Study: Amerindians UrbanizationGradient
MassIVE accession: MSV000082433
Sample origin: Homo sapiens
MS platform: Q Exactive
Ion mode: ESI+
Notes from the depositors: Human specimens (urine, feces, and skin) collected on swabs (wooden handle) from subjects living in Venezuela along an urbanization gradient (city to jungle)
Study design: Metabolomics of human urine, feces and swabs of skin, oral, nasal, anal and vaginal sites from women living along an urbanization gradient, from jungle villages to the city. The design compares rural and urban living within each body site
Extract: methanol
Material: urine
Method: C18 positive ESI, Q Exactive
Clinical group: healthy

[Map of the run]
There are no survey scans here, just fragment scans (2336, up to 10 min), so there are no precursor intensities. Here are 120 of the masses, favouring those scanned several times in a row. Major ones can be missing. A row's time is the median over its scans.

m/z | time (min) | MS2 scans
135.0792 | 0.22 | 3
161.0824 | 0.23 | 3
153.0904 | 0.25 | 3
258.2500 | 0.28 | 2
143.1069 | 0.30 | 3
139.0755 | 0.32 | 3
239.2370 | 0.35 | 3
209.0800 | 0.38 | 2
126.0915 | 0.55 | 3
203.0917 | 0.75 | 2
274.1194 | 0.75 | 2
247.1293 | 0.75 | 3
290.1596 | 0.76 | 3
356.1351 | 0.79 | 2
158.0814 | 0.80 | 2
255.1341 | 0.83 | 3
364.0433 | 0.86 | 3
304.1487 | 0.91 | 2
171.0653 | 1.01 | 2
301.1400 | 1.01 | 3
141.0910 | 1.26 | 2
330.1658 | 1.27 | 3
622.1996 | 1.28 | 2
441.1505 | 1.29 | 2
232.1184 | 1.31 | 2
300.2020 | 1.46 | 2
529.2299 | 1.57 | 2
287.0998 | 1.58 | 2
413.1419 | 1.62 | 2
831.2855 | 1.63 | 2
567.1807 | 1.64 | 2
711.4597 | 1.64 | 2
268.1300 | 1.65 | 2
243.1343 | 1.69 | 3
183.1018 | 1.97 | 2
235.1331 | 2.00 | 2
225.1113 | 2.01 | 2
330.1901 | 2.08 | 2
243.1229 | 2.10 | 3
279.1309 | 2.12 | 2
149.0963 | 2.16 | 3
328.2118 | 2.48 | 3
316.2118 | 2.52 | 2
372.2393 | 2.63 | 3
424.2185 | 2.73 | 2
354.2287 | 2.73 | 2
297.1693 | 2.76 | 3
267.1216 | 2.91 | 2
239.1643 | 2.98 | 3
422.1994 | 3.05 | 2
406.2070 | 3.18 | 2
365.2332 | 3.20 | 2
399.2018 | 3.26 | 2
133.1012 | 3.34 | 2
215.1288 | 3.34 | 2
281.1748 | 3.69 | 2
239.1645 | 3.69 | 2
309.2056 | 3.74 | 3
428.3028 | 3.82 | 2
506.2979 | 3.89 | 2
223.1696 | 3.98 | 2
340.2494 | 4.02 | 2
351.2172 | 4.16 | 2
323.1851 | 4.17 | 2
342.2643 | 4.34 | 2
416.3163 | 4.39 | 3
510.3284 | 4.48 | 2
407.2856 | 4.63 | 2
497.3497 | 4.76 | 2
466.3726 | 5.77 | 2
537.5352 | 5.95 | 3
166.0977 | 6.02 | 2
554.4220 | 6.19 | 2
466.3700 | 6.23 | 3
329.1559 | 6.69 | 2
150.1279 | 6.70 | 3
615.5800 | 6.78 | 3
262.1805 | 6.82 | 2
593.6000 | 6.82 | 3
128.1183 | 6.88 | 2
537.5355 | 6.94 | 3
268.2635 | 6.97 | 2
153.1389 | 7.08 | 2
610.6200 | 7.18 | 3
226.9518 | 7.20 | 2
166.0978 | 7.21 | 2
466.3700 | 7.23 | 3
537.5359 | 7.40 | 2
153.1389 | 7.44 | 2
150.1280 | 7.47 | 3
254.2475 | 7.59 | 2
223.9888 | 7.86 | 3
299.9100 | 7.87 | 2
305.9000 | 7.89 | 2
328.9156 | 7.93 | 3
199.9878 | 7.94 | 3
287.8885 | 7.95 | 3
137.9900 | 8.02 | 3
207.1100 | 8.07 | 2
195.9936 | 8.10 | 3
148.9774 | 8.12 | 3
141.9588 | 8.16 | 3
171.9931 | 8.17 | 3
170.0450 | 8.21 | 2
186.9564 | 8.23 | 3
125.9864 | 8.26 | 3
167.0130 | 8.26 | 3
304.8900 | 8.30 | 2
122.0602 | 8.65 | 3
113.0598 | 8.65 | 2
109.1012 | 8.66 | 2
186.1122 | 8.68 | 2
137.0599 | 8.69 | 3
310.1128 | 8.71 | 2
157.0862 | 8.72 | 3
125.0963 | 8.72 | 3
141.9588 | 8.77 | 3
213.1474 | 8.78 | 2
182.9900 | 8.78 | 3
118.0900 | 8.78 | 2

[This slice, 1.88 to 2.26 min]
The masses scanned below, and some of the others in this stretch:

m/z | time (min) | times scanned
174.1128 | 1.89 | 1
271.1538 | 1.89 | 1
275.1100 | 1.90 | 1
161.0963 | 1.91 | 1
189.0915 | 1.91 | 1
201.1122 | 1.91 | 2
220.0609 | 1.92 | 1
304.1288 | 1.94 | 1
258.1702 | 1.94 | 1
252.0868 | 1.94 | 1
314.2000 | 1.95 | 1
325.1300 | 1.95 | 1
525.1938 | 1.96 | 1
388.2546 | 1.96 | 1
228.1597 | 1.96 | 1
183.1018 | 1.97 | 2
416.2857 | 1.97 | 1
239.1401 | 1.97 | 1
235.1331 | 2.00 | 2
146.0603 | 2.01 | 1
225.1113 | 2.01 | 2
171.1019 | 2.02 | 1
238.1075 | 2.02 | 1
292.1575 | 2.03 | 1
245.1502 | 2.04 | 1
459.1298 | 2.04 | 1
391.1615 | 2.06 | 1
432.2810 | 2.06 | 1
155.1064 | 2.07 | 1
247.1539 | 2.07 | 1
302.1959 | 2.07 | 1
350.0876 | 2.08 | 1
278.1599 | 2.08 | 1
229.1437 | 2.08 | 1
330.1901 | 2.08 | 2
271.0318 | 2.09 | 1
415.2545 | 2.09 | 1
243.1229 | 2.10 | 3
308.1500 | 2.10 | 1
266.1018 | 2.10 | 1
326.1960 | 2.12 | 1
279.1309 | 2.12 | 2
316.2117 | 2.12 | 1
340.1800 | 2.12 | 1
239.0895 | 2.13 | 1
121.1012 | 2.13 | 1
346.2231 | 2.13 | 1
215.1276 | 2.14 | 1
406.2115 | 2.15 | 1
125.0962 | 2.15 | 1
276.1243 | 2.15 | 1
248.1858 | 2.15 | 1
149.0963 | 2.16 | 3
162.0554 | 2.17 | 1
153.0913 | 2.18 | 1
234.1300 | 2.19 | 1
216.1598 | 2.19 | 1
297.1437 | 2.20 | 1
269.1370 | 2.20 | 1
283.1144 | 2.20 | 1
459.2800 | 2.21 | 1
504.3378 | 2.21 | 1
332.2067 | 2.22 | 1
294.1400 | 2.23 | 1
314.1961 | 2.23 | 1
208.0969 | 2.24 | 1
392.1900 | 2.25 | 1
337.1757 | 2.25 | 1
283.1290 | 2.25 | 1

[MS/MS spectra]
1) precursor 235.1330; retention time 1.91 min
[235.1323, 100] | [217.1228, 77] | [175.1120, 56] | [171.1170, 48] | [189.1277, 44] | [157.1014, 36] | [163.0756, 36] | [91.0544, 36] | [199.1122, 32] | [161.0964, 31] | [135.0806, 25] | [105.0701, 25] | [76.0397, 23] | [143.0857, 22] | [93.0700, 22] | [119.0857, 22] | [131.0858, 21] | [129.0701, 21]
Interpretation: Ion formula C14H19O3+; adduct and structure open. May be an in-source fragment.
Assigned peaks: m/z 235.1323 precursor | m/z 217.1228 C14H17O2+ loss of H2O | m/z 199.1122 C14H15O+ loss of 2 H2O | m/z 189.1277 C13H17O+ loss of CH2O2 | m/z 175.1120 C12H15O+ loss of C2H4O2 | m/z 171.1170 C13H15+ loss of CH2O2 + H2O | m/z 163.0756 C10H11O2+ loss of C4H8O | m/z 161.0964 C11H13O+ loss of C3H6O2 | m/z 157.1014 C12H13+ loss of C2H6O3 | m/z 143.0857 C11H11+ loss of C3H8O3 | m/z 135.0806 C9H11O+ loss of C5H8O2 | m/z 131.0858 C10H11+ loss of C4H8O3 | m/z 129.0701 C10H9+ loss of C4H10O3 | m/z 119.0857 C9H11+ loss of C5H8O3 | m/z 105.0701 C8H9+ loss of C6H10O3 | m/z 93.0700 C7H9+ loss of C7H10O3 | m/z 91.0544 C7H7+ loss of C7H12O3

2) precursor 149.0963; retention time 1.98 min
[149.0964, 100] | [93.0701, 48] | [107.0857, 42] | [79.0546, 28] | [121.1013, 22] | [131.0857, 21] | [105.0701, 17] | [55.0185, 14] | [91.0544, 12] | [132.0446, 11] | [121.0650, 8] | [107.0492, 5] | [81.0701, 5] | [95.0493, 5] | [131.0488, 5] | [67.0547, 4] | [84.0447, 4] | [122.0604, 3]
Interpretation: Ion formula C10H13O+; adduct and structure open.
Assigned peaks: m/z 149.0964 precursor | m/z 131.0857 C10H11+ loss of H2O | m/z 121.1013 C9H13+ loss of CO | m/z 121.0650 C8H9O+ loss of C2H4 | m/z 107.0857 C8H11+ loss of C2H2O | m/z 107.0492 C7H7O+ loss of C3H6 | m/z 105.0701 C8H9+ loss of C2H4O | m/z 95.0493 C6H7O+ loss of C4H6 | m/z 93.0701 C7H9+ loss of C3H4O | m/z 91.0544 C7H7+ loss of C3H6O | m/z 81.0701 C6H9+ loss of C4H4O | m/z 79.0546 C6H7+ loss of C4H6O | m/z 67.0547 C5H7+ loss of C5H6O | m/z 55.0185 C3H3O+ loss of C7H10

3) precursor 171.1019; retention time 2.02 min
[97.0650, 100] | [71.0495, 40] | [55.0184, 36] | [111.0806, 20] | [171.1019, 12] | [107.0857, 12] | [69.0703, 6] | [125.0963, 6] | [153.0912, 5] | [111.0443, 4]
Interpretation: C9H15O3+; most likely C9H14O3 as [M+H]+. No structure assigned.
Assigned peaks: m/z 171.1019 precursor | m/z 153.0912 C9H13O2+ loss of H2O | m/z 125.0963 C8H13O+ loss of CH2O2 | m/z 111.0806 C7H11O+ loss of C2H4O2 | m/z 111.0443 C6H7O2+ loss of C3H8O | m/z 107.0857 C8H11+ loss of CH2O2 + H2O | m/z 97.0650 C6H9O+ loss of C3H6O2 | m/z 71.0495 C4H7O+ loss of C5H8O2 | m/z 69.0703 C5H9+ loss of C4H6O3 | m/z 55.0184 C3H3O+ loss of C6H12O2

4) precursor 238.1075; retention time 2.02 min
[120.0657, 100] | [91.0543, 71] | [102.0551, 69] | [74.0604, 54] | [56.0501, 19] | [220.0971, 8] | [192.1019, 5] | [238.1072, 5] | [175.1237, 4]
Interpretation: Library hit: CC(O)C(NC(=O)Cc1ccccc1)C(=O)O; C12H15NO4; [M+H]+.
Assigned peaks: m/z 238.1072 precursor | m/z 220.0971 C12H14NO3+ loss of H2O | m/z 192.1019 C11H14NO2+ loss of CH2O2 | m/z 120.0657 C4H10NO3+ (*NC(C(=O)O)C(C)O) | m/z 102.0551 C4H8NO2+ loss of C8H8O2 | m/z 91.0543 C7H7+ benzyl/tropylium | m/z 74.0604 C3H8NO+ loss of C9H8O3 | m/z 56.0501 C3H6N+ loss of C9H10O4

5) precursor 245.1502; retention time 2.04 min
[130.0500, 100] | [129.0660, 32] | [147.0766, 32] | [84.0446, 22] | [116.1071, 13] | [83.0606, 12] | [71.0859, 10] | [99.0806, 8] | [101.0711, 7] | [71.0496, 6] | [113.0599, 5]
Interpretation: Level 2: C11H20N2O4 | [M+H]+ | CCCCCC(=O)NC(CCC(N)=O)C(=O)O No standard was run, so an isomer is possible.
Assigned peaks: m/z 147.0766 C5H11N2O3+ (*NC(CCC(N)=O)C(=O)O) | m/z 130.0500 C5H8NO3+ (*C(CCC(N)=O)C(=O)O) | m/z 129.0660 C5H9N2O2+ loss of C6H12O2 | m/z 116.1071 C6H14NO+ (*NC(=O)CCCCC) | m/z 101.0711 C4H9N2O+ loss of C7H12O3 | m/z 99.0806 C6H11O+ (*C(=O)CCCCC) | m/z 84.0446 C4H6NO+ loss of C7H15NO3 | m/z 83.0606 C4H7N2+ loss of C7H14O4 | m/z 71.0859 C5H11+ (*CCCCC)

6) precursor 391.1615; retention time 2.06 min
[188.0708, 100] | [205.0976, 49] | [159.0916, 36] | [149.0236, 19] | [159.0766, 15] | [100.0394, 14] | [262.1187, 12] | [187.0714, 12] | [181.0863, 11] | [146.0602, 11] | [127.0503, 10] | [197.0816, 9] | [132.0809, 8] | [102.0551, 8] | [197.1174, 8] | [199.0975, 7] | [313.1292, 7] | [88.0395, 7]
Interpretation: C18H23N4O6+; most likely C18H22N4O6 as [M+H]+. No structure assigned.
Assigned peaks: m/z 313.1292 C16H17N4O3+ loss of C2H6O3 | m/z 262.1187 C13H16N3O3+ loss of C5H7NO3 | m/z 205.0976 C11H13N2O2+ loss of C7H10N2O4 | m/z 197.1174 C11H17O3+ loss of C7H6N4O3 | m/z 188.0708 C11H10NO2+ | m/z 187.0714 C7H11N2O4+ | m/z 181.0863 C10H13O3+ | m/z 159.0916 C10H11N2+ | m/z 159.0766 C6H11N2O3+ | m/z 149.0236 C8H5O3+ | m/z 146.0602 C9H8NO+ | m/z 132.0809 C9H10N+ | m/z 127.0503 C5H7N2O2+ | m/z 102.0551 C4H8NO2+ | m/z 100.0394 C4H6NO2+ | m/z 88.0395 C3H6NO2+
Possible structures for C18H22N4O6 [M+H]+ (probability): NC(CCC(=O)O)C(=O)NCC(=O)NC(Cc1c[nH]c2ccccc12)C(=O)O 0.17 | CC(N)C(=O)NC(CC(=O)O)C(=O)NC(Cc1c[nH]c2ccccc12)C(=O)O 0.06 | NC(CCC(=O)NCC(=O)NC(Cc1c[nH]c2ccccc12)C(=O)O)C(=O)O (in silico) 0.05 | CC(NC(=O)C(N)CC(=O)O)C(=O)NC(Cc1c[nH]c2ccccc12)C(=O)O 0.05 | NCC(=O)NC(CCC(=O)O)C(=O)NC(Cc1c[nH]c2ccccc12)C(=O)O 0.04 | not listed 0.63

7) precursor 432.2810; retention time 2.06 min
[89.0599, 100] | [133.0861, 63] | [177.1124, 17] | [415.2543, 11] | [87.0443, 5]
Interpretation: Likely Nonaethylene glycol, OCCOCCOCCOCCOCCOCCOCCOCCOCCO (C18H38O10, [M+NH4]+). Class: Organooxygen compounds.
Assigned peaks: m/z 415.2543 C18H39O10+ loss of NH3 | m/z 177.1124 C8H17O4+ (*CCOCCOCCOCCO) | m/z 133.0861 C6H13O3+ (*CCOCCOCCO) | m/z 89.0599 C4H9O2+ (*CCOCCO) | m/z 87.0443 C4H7O2+
Possible structures for C18H38O10 [M+NH4]+ (probability): Nonaethylene glycol, OCCOCCOCCOCCOCCOCCOCCOCCOCCO 0.88 | not listed 0.12

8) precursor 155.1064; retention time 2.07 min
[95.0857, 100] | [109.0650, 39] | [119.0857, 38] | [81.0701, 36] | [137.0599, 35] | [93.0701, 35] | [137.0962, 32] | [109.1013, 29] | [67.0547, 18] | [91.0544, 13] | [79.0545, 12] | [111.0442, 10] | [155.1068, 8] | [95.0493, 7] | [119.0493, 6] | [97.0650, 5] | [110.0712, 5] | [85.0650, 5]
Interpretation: Ion formula C9H15O2+; adduct and structure open.
Assigned peaks: m/z 155.1068 precursor | m/z 137.0962 C9H13O+ loss of H2O | m/z 119.0857 C9H11+ loss of 2 H2O | m/z 111.0442 C6H7O2+ loss of C3H8 | m/z 109.1013 C8H13+ loss of CH2O2 | m/z 109.0650 C7H9O+ loss of C2H6O | m/z 97.0650 C6H9O+ loss of C3H6O | m/z 95.0857 C7H11+ loss of C2H4O2 | m/z 95.0493 C6H7O+ loss of C3H8O | m/z 93.0701 C7H9+ loss of C2H6O2 | m/z 91.0544 C7H7+ | m/z 85.0650 C5H9O+ loss of C4H6O | m/z 81.0701 C6H9+ loss of C3H6O2 | m/z 79.0545 C6H7+ loss of C3H8O2 | m/z 67.0547 C5H7+ loss of C4H8O2

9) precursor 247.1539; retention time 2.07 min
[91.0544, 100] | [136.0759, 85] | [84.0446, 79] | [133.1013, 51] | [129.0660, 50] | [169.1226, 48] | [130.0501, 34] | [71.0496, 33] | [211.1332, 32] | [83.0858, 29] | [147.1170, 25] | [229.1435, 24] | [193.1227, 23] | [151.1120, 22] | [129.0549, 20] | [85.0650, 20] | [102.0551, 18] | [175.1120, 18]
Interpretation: Ion formula C12H23O5+; adduct and structure open.
Assigned peaks: m/z 229.1435 C12H21O4+ loss of H2O | m/z 211.1332 C12H19O3+ loss of 2 H2O | m/z 193.1227 C12H17O2+ loss of 3 H2O | m/z 175.1120 C12H15O+ | m/z 169.1226 C10H17O2+ loss of C2H6O3 | m/z 151.1120 C10H15O+ | m/z 147.1170 C11H15+ | m/z 133.1013 C10H13+ | m/z 129.0549 C6H9O3+ loss of C6H14O2 | m/z 91.0544 C7H7+ | m/z 85.0650 C5H9O+ loss of C7H14O4 | m/z 83.0858 C6H11+ loss of C6H12O5 | m/z 71.0496 C4H7O+ loss of C8H16O4

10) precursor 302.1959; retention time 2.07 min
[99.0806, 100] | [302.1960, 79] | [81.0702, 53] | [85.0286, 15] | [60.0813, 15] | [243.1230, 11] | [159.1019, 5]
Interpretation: C15H28NO5+; most likely C15H27NO5 as [M+H]+. No structure assigned.
Assigned peaks: m/z 302.1960 precursor | m/z 243.1230 C12H19O5+ loss of C3H9N | m/z 159.1019 C8H15O3+ loss of C7H13NO2 | m/z 99.0806 C6H11O+ | m/z 85.0286 C4H5O2+ | m/z 81.0702 C6H9+ | m/z 60.0813 C3H10N+
Possible structures for C15H27NO5 [M+H]+ (probability): CC1CCCC(CC(=O)OC(CC(=O)[O-])C[N+](C)(C)C)O1 (in silico) 0.12 | CCC1CCC(CC(=O)OC(CC(=O)[O-])C[N+](C)(C)C)O1 (in silico) 0.03 | not listed 0.85

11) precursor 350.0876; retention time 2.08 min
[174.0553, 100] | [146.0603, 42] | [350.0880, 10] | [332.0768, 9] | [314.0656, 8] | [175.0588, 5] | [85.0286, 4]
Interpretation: C16H16NO8+; most likely C16H15NO8 as [M+H]+. No structure assigned.
Assigned peaks: m/z 350.0880 precursor | m/z 332.0768 C16H14NO7+ loss of H2O | m/z 314.0656 C16H12NO6+ loss of 2 H2O | m/z 174.0553 C10H8NO2+ loss of C6H8O6 | m/z 146.0603 C9H8NO+ | m/z 85.0286 C4H5O2+

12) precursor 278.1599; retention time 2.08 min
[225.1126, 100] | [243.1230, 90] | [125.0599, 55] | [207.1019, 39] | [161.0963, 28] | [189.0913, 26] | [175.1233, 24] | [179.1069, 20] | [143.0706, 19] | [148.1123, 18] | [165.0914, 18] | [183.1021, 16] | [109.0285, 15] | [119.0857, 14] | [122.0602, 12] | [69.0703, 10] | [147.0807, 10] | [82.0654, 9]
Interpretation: C12H24NO6+; most likely C12H20O6 as [M+NH4]+. No structure assigned.
Assigned peaks: m/z 243.1230 C12H19O5+ loss of H2O + NH3 | m/z 225.1126 C12H17O4+ loss of 2 H2O + NH3 | m/z 207.1019 C12H15O3+ | m/z 189.0913 C12H13O2+ | m/z 183.1021 C10H15O3+ | m/z 179.1069 C11H15O2+ | m/z 165.0914 C10H13O2+ | m/z 161.0963 C11H13O+ | m/z 147.0807 C10H11O+ | m/z 143.0706 C7H11O3+ loss of C5H13NO3 | m/z 125.0599 C7H9O2+ | m/z 119.0857 C9H11+ | m/z 109.0285 C6H5O2+ | m/z 69.0703 C5H9+

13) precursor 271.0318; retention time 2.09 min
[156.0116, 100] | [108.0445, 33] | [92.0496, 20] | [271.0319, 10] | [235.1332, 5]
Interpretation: Neutral formula C9H10N4O2S2 ([M+H]+); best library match sulfamethizole, SMILES Cc1nnc(NS(=O)(=O)c2ccc(N)cc2)s1. Compound class: Benzenoids / Benzene and substituted derivatives.
Assigned peaks: m/z 271.0319 precursor | m/z 156.0116 C6H6NO2S+ (*S(=O)(=O)c1ccc(N)cc1) | m/z 108.0445 C6H6NO+ loss of C3H5N3OS2 | m/z 92.0496 C6H6N+ (*c1ccc(N)cc1)

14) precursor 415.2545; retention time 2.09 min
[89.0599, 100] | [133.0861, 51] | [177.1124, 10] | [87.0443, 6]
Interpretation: Comes out with scan 7, and together they fit one molecule, C18H38O10, as [M+NH4]+ there and [M+H]+ here. Tentative: Nonaethylene glycol (C18H38O10, [M+H]+), C(COCCOCCO)OCCOCCOCCOCCOCCOCCO, or a close isomer. Belongs to Organic oxygen compounds > Organooxygen compounds.
Assigned peaks: m/z 177.1124 C8H17O4+ | m/z 133.0861 C6H13O3+ | m/z 89.0599 C4H9O2+ | m/z 87.0443 C4H7O2+

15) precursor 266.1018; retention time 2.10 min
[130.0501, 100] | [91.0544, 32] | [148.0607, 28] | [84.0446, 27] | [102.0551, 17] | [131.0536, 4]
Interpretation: C13H15NO5, seen as [M+H]+. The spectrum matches N-Phenylacetylglutamic acid, O=C(O)CCC(NC(=O)Cc1ccccc1)C(=O)O (MSI level 2). Regioisomers cannot be ruled out by MS2. Compound class: Organic acids and derivatives > Carboxylic acids and derivatives.
Assigned peaks: m/z 148.0607 C5H10NO4+ (*NC(CCC(=O)O)C(=O)O) | m/z 130.0501 C5H8NO3+ loss of C8H8O2 | m/z 102.0551 C4H8NO2+ loss of C9H8O3 | m/z 91.0544 C7H7+ benzyl/tropylium | m/z 84.0446 C4H6NO+ loss of C9H10O4

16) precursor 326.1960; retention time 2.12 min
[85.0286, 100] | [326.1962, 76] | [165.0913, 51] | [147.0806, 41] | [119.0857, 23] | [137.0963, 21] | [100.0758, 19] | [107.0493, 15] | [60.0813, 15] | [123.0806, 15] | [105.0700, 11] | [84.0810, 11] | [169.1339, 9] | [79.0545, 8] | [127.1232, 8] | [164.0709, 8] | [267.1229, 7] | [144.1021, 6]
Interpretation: Lipid: CAR 10:3;O (C17H27NO5, [M+H]+).
Assigned peaks: m/z 326.1962 precursor | m/z 267.1229 C14H19O5+ loss of C3H9N | m/z 165.0913 C10H13O2+ loss of C7H15NO3 | m/z 164.0709 C9H10NO2+ loss of C8H18O3 | m/z 147.0806 C10H11O+ loss of C7H17NO4 | m/z 144.1021 C7H14NO2+ loss of C10H14O3 | m/z 137.0963 C9H13O+ loss of C8H15NO4 | m/z 123.0806 C8H11O+ | m/z 119.0857 C9H11+ | m/z 107.0493 C7H7O+ | m/z 105.0700 C8H9+ | m/z 100.0758 C5H10NO+ | m/z 85.0286 C4H5O2+ | m/z 84.0810 C5H10N+ | m/z 79.0545 C6H7+ | m/z 60.0813 C3H10N+

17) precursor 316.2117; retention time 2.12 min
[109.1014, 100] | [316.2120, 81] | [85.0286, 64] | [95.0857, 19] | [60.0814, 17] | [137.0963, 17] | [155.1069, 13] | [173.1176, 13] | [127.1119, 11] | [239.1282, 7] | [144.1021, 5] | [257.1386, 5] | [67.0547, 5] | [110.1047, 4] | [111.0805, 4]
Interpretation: acylcarnitine; CAR 9:1;O; C16H29NO5; [M+H]+.
Assigned peaks: m/z 316.2120 precursor | m/z 257.1386 C13H21O5+ loss of C3H9N | m/z 239.1282 C13H19O4+ | m/z 173.1176 C9H17O3+ loss of C7H13NO2 | m/z 155.1069 C9H15O2+ loss of C7H15NO3 | m/z 144.1021 C7H14NO2+ loss of C9H16O3 | m/z 137.0963 C9H13O+ loss of C7H17NO4 | m/z 127.1119 C8H15O+ loss of C8H15NO4 | m/z 111.0805 C7H11O+ | m/z 109.1014 C8H13+ | m/z 95.0857 C7H11+ | m/z 85.0286 C4H5O2+ | m/z 67.0547 C5H7+ | m/z 60.0814 C3H10N+

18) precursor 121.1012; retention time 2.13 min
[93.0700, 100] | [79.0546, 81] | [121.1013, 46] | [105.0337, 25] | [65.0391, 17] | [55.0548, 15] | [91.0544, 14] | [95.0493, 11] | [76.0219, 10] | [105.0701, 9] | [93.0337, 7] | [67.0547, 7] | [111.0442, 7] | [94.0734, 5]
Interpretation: Ion formula C9H13+; adduct and structure open.
Assigned peaks: m/z 121.1013 precursor | m/z 105.0701 C8H9+ loss of CH4 | m/z 93.0700 C7H9+ loss of C2H4 | m/z 91.0544 C7H7+ loss of C2H6 | m/z 79.0546 C6H7+ loss of C3H6 | m/z 67.0547 C5H7+ loss of C4H6 | m/z 65.0391 C5H5+ loss of C4H8 | m/z 55.0548 C4H7+ loss of C5H6

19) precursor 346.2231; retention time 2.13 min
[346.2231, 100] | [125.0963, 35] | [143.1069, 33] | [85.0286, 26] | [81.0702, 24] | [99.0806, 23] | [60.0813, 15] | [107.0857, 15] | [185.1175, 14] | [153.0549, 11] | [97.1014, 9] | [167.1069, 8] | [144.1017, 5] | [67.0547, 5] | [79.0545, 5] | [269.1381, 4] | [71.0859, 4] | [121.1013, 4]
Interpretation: Lipid: CAR 10:1;O2 (C17H31NO6, [M+H]+). Only the carbons, unsaturation and extra oxygens of the chain are known.
Assigned peaks: m/z 346.2231 precursor | m/z 269.1381 C14H21O5+ | m/z 185.1175 C10H17O3+ loss of C7H15NO3 | m/z 167.1069 C10H15O2+ loss of C7H17NO4 | m/z 153.0549 C8H9O3+ | m/z 144.1017 C7H14NO2+ | m/z 143.1069 C8H15O2+ | m/z 125.0963 C8H13O+ | m/z 121.1013 C9H13+ | m/z 107.0857 C8H11+ | m/z 99.0806 C6H11O+ | m/z 97.1014 C7H13+ | m/z 85.0286 C4H5O2+ | m/z 81.0702 C6H9+ | m/z 79.0545 C6H7+ | m/z 71.0859 C5H11+ | m/z 67.0547 C5H7+ | m/z 60.0813 C3H10N+

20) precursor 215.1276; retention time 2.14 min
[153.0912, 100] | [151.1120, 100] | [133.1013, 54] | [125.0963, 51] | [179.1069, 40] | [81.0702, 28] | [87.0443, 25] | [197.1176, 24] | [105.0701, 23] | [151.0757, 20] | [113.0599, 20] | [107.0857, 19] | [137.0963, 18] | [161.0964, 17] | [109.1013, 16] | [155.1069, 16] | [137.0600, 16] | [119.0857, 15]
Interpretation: Ion formula C11H19O4+; adduct and structure open.
Assigned peaks: m/z 197.1176 C11H17O3+ loss of H2O | m/z 179.1069 C11H15O2+ loss of 2 H2O | m/z 161.0964 C11H13O+ loss of 3 H2O | m/z 155.1069 C9H15O2+ loss of C2H4O2 | m/z 153.0912 C9H13O2+ loss of C2H6O2 | m/z 151.1120 C10H15O+ loss of CH2O2 + H2O | m/z 151.0757 C9H11O2+ | m/z 137.0963 C9H13O+ loss of C2H6O3 | m/z 137.0600 C8H9O2+ | m/z 133.1013 C10H13+ | m/z 125.0963 C8H13O+ loss of C3H6O3 | m/z 119.0857 C9H11+ | m/z 113.0599 C6H9O2+ loss of C5H10O2 | m/z 109.1013 C8H13+ loss of C3H6O4 | m/z 107.0857 C8H11+ loss of C3H8O4 | m/z 105.0701 C8H9+ | m/z 87.0443 C4H7O2+ loss of C7H12O2 | m/z 81.0702 C6H9+ loss of C5H10O4

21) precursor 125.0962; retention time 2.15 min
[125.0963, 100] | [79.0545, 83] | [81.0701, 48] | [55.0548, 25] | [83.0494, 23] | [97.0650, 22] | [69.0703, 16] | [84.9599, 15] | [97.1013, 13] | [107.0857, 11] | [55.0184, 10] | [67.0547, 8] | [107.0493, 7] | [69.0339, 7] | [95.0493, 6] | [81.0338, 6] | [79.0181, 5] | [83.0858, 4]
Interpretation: Ion formula C8H13O+; adduct and structure open.
Assigned peaks: m/z 125.0963 precursor | m/z 107.0857 C8H11+ loss of H2O | m/z 97.1013 C7H13+ loss of CO | m/z 97.0650 C6H9O+ loss of C2H4 | m/z 95.0493 C6H7O+ loss of C2H6 | m/z 83.0858 C6H11+ loss of C2H2O | m/z 83.0494 C5H7O+ loss of C3H6 | m/z 81.0701 C6H9+ loss of C2H4O | m/z 81.0338 C5H5O+ loss of C3H8 | m/z 79.0545 C6H7+ loss of C2H6O | m/z 69.0703 C5H9+ loss of C3H4O | m/z 69.0339 C4H5O+ loss of C4H8 | m/z 67.0547 C5H7+ loss of C3H6O | m/z 55.0548 C4H7+ loss of C4H6O | m/z 55.0184 C3H3O+ loss of C5H10

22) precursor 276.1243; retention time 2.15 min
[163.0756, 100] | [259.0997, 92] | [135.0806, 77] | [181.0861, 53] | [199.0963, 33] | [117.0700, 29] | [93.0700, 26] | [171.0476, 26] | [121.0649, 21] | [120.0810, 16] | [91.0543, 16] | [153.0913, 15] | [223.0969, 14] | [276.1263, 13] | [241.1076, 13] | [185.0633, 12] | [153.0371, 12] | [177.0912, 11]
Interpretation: C12H22NO4S+; most likely C12H18O4S as [M+NH4]+. No structure assigned.
Assigned peaks: m/z 276.1263 precursor | m/z 259.0997 C12H19O4S+ loss of NH3 | m/z 199.0963 C10H15O4+ loss of C2H7NS | m/z 185.0633 C9H13O2S+ loss of C3H9NO2 | m/z 181.0861 C10H13O3+ | m/z 177.0912 C11H13O2+ | m/z 171.0476 C8H11O2S+ loss of C4H11NO2 | m/z 163.0756 C10H11O2+ | m/z 153.0913 C9H13O2+ loss of C3H9NO2S | m/z 135.0806 C9H11O+ | m/z 121.0649 C8H9O+ | m/z 117.0700 C9H9+ | m/z 93.0700 C7H9+ loss of C5H13NO4S | m/z 91.0543 C7H7+

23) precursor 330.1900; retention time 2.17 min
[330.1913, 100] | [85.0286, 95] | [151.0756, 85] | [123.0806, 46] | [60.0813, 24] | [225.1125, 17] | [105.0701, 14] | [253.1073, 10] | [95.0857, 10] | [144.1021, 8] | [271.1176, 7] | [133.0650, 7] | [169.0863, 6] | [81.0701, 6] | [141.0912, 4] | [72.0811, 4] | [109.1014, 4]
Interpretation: Level 3: CAR 9:2;O2 | C16H27NO6 | [M+H]+.
Assigned peaks: m/z 330.1913 precursor | m/z 271.1176 C13H19O6+ loss of C3H9N | m/z 253.1073 C13H17O5+ | m/z 225.1125 C12H17O4+ loss of C4H11NO2 | m/z 169.0863 C9H13O3+ loss of C7H15NO3 | m/z 151.0756 C9H11O2+ loss of C7H17NO4 | m/z 144.1021 C7H14NO2+ loss of C9H14O4 | m/z 141.0912 C8H13O2+ loss of C8H15NO4 | m/z 133.0650 C9H9O+ | m/z 123.0806 C8H11O+ | m/z 109.1014 C8H13+ | m/z 105.0701 C8H9+ | m/z 95.0857 C7H11+ | m/z 85.0286 C4H5O2+ | m/z 81.0701 C6H9+ | m/z 72.0811 C4H10N+ | m/z 60.0813 C3H10N+

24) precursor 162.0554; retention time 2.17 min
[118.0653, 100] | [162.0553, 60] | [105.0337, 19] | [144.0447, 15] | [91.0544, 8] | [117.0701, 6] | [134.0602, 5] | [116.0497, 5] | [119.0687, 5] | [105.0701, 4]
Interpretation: C9H7NO2, [M+H]+: Indole-3-carboxylic acid or an isomer (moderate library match). O=C(O)c1c[nH]c2ccccc12. Belongs to Indoles and derivatives.
Assigned peaks: m/z 162.0553 precursor | m/z 144.0447 C9H6NO+ loss of H2O | m/z 134.0602 C8H8NO+ loss of CO | m/z 118.0653 C8H8N+ loss of CO2 | m/z 116.0497 C8H6N+ loss of CH2O2 | m/z 91.0544 C7H7+ loss of C2HNO2

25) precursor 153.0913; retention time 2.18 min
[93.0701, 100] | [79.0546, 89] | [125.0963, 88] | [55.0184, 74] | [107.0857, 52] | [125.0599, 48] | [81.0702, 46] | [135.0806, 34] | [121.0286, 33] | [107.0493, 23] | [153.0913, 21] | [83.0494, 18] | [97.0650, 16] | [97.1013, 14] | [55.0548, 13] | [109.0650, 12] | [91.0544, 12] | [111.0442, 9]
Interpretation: Ion formula C9H13O2+; adduct and structure open.
Assigned peaks: m/z 153.0913 precursor | m/z 135.0806 C9H11O+ loss of H2O | m/z 125.0963 C8H13O+ loss of CO | m/z 125.0599 C7H9O2+ loss of C2H4 | m/z 111.0442 C6H7O2+ loss of C3H6 | m/z 109.0650 C7H9O+ loss of C2H4O | m/z 107.0857 C8H11+ loss of CH2O2 | m/z 107.0493 C7H7O+ loss of C2H6O | m/z 97.1013 C7H13+ loss of C2O2 | m/z 97.0650 C6H9O+ loss of C3H4O | m/z 93.0701 C7H9+ loss of C2H4O2 | m/z 91.0544 C7H7+ loss of C2H6O2 | m/z 83.0494 C5H7O+ loss of C4H6O | m/z 81.0702 C6H9+ loss of C3H4O2 | m/z 79.0546 C6H7+ loss of C3H6O2 | m/z 55.0548 C4H7+ loss of C5H6O2 | m/z 55.0184 C3H3O+ loss of C6H10O

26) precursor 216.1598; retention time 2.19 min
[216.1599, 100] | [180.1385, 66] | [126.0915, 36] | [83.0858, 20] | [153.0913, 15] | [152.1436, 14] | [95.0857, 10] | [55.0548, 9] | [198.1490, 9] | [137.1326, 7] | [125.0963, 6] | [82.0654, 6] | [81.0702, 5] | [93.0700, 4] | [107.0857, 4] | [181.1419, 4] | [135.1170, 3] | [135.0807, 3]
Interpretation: Ion formula C11H22NO3+; adduct and structure open.
Assigned peaks: m/z 216.1599 precursor | m/z 198.1490 C11H20NO2+ loss of H2O | m/z 180.1385 C11H18NO+ loss of 2 H2O | m/z 153.0913 C9H13O2+ | m/z 152.1436 C10H18N+ loss of CH2O2 + H2O | m/z 137.1326 C10H17+ loss of CH5NO3 | m/z 135.1170 C10H15+ | m/z 135.0807 C9H11O+ | m/z 126.0915 C7H12NO+ loss of C4H10O2 | m/z 125.0963 C8H13O+ loss of C3H9NO2 | m/z 107.0857 C8H11+ | m/z 95.0857 C7H11+ loss of C4H11NO3 | m/z 93.0700 C7H9+ | m/z 83.0858 C6H11+ loss of C5H11NO3 | m/z 82.0654 C5H8N+ loss of C6H14O3 | m/z 81.0702 C6H9+ loss of C5H13NO3 | m/z 55.0548 C4H7+ loss of C7H15NO3

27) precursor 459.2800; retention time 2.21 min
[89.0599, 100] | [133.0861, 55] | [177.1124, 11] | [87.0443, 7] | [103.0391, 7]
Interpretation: C20H42O11, seen as [M+H]+; assigned to decaethylene glycol, OCCOCCOCCOCCOCCOCCOCCOCCOCCOCCO. Class: Organooxygen compounds.
Assigned peaks: m/z 177.1124 C8H17O4+ (*CCOCCOCCOCCO) | m/z 133.0861 C6H13O3+ (*CCOCCOCCO) | m/z 103.0391 C4H7O3+ | m/z 89.0599 C4H9O2+ (*CCOCCO) | m/z 87.0443 C4H7O2+
Possible structures for C20H42O11 [M+H]+ (probability): decaethylene glycol, OCCOCCOCCOCCOCCOCCOCCOCCOCCOCCO 0.91 | not listed 0.09

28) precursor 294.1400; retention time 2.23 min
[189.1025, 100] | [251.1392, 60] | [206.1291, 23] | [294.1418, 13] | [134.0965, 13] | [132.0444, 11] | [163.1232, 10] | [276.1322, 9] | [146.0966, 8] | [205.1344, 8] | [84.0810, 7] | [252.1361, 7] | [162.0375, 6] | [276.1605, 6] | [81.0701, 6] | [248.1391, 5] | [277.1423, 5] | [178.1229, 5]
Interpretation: Fragments with one fitting formula: 163.1232 C10H15N2+, 84.0810 C5H10N+, 81.0701 C6H9+.

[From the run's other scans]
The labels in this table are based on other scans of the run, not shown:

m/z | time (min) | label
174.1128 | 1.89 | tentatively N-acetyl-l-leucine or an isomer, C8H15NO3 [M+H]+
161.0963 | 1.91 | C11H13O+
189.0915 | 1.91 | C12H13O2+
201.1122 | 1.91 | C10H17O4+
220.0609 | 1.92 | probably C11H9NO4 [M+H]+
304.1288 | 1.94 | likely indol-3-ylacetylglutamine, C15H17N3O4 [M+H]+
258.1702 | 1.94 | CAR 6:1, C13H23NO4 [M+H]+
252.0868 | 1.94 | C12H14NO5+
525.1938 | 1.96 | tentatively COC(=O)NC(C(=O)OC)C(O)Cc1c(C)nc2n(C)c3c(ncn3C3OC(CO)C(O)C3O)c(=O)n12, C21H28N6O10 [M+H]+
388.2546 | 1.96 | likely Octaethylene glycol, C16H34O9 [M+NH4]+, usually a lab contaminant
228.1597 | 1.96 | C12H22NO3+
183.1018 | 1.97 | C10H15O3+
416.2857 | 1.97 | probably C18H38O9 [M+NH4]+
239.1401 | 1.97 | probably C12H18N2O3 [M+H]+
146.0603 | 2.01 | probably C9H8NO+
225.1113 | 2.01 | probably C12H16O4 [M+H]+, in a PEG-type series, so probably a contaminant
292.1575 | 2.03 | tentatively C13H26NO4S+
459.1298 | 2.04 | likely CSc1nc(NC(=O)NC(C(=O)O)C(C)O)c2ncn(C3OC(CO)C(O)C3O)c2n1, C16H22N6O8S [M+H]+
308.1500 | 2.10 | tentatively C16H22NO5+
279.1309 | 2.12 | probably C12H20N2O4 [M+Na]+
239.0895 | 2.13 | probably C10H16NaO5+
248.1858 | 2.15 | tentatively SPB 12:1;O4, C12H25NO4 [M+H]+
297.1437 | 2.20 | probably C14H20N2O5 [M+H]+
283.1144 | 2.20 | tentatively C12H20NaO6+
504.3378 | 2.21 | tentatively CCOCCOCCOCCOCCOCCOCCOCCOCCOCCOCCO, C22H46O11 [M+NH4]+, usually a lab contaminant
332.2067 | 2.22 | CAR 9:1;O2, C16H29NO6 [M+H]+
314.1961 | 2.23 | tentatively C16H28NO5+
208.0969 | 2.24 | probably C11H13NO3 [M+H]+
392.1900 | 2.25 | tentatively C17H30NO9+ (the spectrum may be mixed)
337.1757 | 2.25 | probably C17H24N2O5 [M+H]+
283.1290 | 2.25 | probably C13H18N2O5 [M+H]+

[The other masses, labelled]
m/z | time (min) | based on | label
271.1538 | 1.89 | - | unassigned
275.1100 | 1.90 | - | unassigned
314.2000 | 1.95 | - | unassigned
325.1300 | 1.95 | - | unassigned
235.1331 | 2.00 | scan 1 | C14H19O3+
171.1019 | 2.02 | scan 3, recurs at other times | probably C9H14O3 [M+H]+ (perhaps background, or a peak's tail)
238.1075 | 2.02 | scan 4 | putatively CC(O)C(NC(=O)Cc1ccccc1)C(=O)O, C12H15NO4 [M+H]+
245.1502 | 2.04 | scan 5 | putatively CCCCCC(=O)NC(CCC(N)=O)C(=O)O, C11H20N2O4 [M+H]+
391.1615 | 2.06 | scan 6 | probably C18H22N4O6 [M+H]+
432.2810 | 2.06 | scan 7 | likely Nonaethylene glycol, C18H38O10 [M+NH4]+, usually a lab contaminant
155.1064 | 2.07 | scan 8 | C9H15O2+
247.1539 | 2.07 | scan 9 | C12H23O5+
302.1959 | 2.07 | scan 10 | probably C15H27NO5 [M+H]+
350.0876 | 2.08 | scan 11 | probably C16H15NO8 [M+H]+
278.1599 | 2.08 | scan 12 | probably C12H20O6 [M+NH4]+
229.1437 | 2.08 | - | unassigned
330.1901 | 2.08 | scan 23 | CAR 9:2;O2, C16H27NO6 [M+H]+
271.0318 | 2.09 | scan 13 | putatively sulfamethizole, C9H10N4O2S2 [M+H]+, often an added standard
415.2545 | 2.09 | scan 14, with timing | probably [M+H]+ of the molecule that gives 432.2810 (likely Nonaethylene glycol), usually a lab contaminant
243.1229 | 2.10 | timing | probably [M+H-H2O]+ of the molecule that gives 278.1599 (C12H20O6)
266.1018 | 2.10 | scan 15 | putatively N-Phenylacetylglutamic acid, C13H15NO5 [M+H]+
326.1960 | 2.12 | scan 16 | CAR 10:3;O, C17H27NO5 [M+H]+
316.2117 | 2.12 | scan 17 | CAR 9:1;O, C16H29NO5 [M+H]+
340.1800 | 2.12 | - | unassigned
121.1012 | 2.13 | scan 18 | C9H13+
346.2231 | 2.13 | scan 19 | CAR 10:1;O2, C17H31NO6 [M+H]+
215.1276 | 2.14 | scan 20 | C11H19O4+
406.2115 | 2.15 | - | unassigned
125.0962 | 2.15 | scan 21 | C8H13O+
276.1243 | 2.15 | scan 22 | probably C12H18O4S [M+NH4]+
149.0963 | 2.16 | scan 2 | C10H13O+
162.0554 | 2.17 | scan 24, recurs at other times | tentatively Indole-3-carboxylic acid or an isomer, C9H7NO2 [M+H]+ (perhaps background, or a peak's tail)
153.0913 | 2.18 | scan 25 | C9H13O2+
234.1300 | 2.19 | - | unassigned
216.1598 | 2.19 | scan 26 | C11H22NO3+
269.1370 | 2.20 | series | likely an ethoxylated polymer, in a series 44.026 Da apart in neutral mass
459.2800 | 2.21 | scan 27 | decaethylene glycol, C20H42O11 [M+H]+, usually a lab contaminant
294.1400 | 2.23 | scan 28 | unassigned

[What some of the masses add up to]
- At 2.06 min, 2 masses probably come from one molecule, likely Nonaethylene glycol (C18H38O10), usually a lab contaminant: 432.2810 [M+NH4]+ and 415.2545 [M+H]+.
- At 2.08 min, 2 masses probably come from one molecule, C12H20O6: 278.1599 [M+NH4]+ and 243.1229 [M+H-H2O]+.